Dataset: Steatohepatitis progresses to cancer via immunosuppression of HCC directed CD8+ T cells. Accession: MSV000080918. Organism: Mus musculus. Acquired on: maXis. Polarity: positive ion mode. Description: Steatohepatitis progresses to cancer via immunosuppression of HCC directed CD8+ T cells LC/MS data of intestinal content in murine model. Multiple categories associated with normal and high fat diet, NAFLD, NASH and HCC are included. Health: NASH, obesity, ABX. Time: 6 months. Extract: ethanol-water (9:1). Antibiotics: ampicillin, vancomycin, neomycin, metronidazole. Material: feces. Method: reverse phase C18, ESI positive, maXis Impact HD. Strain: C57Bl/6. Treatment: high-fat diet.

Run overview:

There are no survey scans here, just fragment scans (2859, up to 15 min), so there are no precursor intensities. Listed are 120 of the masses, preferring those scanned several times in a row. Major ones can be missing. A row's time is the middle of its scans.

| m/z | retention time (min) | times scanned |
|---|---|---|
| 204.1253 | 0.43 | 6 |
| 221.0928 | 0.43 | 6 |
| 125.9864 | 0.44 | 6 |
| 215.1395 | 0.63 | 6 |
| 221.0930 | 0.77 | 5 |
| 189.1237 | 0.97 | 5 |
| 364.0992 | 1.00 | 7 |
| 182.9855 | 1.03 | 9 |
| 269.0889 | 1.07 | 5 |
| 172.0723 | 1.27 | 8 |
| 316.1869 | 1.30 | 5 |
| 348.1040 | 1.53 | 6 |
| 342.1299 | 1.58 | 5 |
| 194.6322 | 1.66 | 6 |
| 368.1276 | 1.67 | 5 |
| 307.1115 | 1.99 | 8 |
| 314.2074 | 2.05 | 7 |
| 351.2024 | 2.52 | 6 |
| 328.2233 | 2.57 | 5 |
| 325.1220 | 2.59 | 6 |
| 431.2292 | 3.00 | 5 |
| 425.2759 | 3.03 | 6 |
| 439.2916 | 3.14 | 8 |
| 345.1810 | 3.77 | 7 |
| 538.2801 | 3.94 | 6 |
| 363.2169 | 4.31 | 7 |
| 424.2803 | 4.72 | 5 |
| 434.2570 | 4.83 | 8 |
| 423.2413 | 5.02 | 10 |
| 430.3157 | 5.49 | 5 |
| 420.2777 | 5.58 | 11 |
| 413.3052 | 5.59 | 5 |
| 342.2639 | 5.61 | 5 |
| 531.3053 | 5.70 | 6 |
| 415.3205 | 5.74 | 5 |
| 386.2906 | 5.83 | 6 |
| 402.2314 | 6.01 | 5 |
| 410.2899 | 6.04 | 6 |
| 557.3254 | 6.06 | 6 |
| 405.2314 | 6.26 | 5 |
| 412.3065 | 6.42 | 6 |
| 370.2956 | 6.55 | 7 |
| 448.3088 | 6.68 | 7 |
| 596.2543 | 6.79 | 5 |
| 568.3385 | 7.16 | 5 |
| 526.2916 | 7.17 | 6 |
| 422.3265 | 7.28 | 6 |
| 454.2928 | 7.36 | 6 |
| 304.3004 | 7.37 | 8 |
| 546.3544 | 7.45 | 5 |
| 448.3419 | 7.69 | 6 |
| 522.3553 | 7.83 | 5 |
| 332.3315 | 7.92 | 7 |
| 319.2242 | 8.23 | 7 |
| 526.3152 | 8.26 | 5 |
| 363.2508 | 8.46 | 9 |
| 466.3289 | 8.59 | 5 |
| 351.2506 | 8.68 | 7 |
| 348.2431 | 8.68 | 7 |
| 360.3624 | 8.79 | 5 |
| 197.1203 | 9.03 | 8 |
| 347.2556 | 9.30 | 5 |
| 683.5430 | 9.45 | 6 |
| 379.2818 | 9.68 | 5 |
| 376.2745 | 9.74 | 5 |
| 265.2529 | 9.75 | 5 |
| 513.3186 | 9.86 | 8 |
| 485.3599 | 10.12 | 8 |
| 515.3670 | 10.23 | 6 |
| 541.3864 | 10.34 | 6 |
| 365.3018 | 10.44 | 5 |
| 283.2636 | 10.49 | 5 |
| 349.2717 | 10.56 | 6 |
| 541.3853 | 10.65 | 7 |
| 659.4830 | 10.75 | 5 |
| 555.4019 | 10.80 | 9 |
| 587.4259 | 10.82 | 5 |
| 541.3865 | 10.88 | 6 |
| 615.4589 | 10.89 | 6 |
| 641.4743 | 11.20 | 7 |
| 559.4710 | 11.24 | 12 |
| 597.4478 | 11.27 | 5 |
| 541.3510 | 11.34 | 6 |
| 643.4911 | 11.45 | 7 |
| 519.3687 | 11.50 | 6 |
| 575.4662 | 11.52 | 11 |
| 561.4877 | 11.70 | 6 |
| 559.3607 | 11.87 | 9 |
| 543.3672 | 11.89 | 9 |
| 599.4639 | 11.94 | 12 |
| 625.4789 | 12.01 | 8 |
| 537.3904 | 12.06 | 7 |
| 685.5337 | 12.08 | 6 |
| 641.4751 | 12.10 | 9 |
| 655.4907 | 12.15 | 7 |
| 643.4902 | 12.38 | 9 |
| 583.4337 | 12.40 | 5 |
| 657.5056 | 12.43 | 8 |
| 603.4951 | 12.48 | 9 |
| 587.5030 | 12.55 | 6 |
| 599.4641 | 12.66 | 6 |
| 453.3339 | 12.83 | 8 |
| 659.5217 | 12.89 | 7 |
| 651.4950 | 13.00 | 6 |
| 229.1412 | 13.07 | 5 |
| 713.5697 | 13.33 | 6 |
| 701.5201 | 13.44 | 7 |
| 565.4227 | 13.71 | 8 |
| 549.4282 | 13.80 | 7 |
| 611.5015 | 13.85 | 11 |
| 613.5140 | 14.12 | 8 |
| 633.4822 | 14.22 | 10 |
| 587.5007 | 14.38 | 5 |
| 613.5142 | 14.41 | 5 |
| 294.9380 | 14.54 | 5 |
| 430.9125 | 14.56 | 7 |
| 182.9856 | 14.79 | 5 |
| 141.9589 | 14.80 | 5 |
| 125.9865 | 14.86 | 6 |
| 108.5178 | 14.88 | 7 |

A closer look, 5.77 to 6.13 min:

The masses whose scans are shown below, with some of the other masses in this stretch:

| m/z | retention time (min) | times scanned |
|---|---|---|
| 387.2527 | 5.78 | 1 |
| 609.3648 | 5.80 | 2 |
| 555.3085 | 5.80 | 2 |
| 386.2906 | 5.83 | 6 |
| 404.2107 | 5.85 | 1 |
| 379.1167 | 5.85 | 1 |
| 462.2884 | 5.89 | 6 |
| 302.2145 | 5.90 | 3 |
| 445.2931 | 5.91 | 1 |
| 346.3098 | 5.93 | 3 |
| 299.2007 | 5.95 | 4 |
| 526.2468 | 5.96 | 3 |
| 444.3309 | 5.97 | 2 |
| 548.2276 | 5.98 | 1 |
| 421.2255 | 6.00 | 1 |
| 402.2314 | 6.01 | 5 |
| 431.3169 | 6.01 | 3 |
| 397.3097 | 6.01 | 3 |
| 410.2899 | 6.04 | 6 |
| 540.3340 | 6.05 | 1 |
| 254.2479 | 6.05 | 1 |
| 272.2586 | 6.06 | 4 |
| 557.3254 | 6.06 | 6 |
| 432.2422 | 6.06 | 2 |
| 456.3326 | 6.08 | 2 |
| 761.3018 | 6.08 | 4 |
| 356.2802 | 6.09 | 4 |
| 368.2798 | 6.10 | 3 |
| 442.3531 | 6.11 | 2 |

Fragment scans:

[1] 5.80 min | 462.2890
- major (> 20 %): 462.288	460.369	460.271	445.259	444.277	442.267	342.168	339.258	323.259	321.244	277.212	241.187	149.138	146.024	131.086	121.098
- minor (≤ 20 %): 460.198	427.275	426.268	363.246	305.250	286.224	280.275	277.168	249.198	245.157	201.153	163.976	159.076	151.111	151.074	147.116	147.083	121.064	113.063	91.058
Precursor loses 2 H2O to 426.268. Low-mass fragments fit 159.076 C6H11N2O3+, 151.111 C10H15O+, 131.086 C10H11+, 121.098 C4H13N2O2+.

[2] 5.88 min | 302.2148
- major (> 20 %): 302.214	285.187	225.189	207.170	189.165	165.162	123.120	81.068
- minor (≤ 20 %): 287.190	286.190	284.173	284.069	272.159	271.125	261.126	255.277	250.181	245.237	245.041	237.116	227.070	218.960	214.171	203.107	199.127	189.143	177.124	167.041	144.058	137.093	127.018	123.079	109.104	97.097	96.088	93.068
Tentative composition C16H32NO2S+.

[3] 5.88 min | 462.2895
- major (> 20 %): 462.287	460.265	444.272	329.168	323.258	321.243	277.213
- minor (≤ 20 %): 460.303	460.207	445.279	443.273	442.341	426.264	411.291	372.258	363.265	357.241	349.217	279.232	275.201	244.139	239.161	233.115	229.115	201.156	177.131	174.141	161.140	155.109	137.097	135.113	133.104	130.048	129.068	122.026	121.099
Low-mass fragments fit 161.140 C6H17N4O+, 135.113 C5H15N2O2+.

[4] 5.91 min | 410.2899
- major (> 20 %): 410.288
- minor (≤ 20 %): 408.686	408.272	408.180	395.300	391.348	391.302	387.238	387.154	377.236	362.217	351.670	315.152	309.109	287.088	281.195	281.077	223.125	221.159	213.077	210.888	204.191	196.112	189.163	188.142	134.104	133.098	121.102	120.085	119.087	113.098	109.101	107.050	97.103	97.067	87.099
Assigned ions: 213.077 C10H13O5+, 196.112 C14H14N+, 121.102 C9H13+, 109.101 C8H13+. Tentative composition C23H40NO5+.

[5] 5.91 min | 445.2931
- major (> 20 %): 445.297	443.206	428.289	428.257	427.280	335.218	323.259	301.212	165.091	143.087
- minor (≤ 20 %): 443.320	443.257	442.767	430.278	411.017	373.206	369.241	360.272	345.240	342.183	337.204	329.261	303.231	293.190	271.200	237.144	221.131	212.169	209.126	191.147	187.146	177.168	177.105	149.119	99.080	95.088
Tentative composition C27H41O5+. This scan alone may not settle the call.

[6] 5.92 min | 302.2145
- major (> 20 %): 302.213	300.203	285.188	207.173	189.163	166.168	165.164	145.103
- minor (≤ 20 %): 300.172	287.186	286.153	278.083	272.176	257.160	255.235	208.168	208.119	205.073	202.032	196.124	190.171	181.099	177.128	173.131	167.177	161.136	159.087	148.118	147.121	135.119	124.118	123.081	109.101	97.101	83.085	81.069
Tentative composition C16H32NO2S+. Estimated probability 0.58.

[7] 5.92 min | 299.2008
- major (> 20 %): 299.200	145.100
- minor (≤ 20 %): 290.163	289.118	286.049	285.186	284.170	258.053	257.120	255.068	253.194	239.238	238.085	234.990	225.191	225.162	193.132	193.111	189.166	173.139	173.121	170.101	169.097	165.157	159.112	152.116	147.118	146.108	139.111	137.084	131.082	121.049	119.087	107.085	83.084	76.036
No annotation.

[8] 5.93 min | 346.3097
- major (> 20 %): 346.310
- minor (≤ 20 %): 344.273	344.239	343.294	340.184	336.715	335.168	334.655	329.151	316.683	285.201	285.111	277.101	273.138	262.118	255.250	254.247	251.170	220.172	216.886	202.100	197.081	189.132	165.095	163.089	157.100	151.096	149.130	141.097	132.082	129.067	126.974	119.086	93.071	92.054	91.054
Assigned ions: 254.247 C16H32NO+, 157.100 C12H13+, 119.086 C9H11+, 91.054 C7H7+. Tentative composition C23H40NO+.

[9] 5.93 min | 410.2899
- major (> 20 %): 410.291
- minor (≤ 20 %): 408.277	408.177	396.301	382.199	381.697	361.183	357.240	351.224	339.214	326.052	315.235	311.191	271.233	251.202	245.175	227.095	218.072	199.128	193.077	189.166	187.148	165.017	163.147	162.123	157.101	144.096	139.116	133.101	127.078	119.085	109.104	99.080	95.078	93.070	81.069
Tentative composition C23H40NO5+.

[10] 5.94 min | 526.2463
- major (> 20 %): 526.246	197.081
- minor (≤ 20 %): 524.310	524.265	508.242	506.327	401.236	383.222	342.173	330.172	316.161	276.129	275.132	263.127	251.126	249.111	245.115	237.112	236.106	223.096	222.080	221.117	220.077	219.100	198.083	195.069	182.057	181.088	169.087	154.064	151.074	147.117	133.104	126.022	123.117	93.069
Low-mass fragments fit 169.087 C9H13O3+, 147.117 C11H15+.

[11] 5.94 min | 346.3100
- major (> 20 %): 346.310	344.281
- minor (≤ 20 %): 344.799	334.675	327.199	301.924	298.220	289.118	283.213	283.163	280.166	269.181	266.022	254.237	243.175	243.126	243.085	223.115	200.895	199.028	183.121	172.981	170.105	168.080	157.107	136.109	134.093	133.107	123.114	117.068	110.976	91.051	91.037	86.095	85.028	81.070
Low-mass fragments fit 85.028 C4H5O2+, 81.070 C6H9+.

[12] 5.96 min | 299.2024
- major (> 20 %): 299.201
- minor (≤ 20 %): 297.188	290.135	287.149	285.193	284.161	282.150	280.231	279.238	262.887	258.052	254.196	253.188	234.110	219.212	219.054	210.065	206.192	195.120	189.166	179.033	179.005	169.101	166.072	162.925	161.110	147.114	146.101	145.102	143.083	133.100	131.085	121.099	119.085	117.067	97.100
Low-mass fragments fit 169.101 C13H13+, 145.102 C11H13+, 131.085 C10H11+.

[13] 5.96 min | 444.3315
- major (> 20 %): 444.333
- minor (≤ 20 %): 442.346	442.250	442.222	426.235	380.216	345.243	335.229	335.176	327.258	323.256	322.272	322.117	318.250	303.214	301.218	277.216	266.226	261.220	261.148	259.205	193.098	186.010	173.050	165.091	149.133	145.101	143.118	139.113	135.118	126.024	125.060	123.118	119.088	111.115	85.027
Low-mass fragments fit 149.133 C11H17+, 145.101 C11H13+, 143.118 C7H15N2O+, 125.060 C7H9O2+.

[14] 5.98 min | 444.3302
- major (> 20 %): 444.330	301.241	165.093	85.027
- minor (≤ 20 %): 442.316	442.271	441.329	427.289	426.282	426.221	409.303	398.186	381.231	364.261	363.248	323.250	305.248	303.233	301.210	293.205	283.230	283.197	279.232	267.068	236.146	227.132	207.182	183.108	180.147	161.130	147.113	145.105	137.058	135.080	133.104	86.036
Low-mass fragments fit 147.113 C6H15N2O2+, 135.080 C9H11O+.

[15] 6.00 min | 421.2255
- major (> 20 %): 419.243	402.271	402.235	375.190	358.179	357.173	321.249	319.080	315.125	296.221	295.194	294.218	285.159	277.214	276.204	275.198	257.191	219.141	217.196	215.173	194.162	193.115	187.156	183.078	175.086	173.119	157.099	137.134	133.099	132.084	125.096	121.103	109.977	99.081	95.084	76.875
Low-mass fragments fit 125.096 C8H13O+, 99.081 C6H11O+.

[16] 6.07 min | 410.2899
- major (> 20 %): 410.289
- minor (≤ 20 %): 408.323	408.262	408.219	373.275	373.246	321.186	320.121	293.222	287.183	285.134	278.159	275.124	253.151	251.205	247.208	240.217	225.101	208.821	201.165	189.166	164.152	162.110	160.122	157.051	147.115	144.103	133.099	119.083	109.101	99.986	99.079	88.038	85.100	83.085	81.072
Ion formula C23H40NO5+; adduct and structure open. This scan alone may not settle the call.

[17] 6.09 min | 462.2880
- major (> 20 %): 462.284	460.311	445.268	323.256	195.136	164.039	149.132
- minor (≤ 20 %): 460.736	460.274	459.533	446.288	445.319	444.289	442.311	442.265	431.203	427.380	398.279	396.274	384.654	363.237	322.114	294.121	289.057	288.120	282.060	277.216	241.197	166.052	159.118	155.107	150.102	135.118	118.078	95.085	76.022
Low-mass fragments fit 155.107 C9H15O2+, 150.102 C8H12N3+, 149.132 C11H17+.

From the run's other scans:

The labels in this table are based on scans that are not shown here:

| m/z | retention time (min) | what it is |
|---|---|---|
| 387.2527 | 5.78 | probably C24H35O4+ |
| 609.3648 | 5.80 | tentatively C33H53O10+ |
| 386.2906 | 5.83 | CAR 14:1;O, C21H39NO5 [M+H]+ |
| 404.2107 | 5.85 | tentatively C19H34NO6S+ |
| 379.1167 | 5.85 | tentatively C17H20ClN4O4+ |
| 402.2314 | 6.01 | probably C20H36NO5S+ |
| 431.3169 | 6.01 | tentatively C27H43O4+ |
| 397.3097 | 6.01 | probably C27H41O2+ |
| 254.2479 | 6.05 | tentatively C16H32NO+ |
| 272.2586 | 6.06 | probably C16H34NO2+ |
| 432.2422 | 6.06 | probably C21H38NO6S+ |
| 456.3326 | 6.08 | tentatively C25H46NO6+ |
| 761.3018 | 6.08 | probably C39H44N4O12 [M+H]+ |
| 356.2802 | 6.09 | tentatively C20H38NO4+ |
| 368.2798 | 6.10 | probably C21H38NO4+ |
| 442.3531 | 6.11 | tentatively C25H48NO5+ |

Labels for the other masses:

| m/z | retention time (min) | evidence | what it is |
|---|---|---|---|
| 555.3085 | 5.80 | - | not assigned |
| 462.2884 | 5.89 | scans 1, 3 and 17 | not assigned |
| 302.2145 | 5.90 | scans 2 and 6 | tentatively C16H32NO2S+ |
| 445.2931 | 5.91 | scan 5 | tentatively C27H41O5+ |
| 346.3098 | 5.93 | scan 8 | tentatively C23H40NO+ |
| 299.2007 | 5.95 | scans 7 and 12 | not assigned |
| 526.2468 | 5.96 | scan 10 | not assigned |
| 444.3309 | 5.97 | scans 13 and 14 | not assigned |
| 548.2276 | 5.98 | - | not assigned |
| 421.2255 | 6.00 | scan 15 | not assigned |
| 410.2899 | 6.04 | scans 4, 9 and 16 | tentatively C23H40NO5+ |
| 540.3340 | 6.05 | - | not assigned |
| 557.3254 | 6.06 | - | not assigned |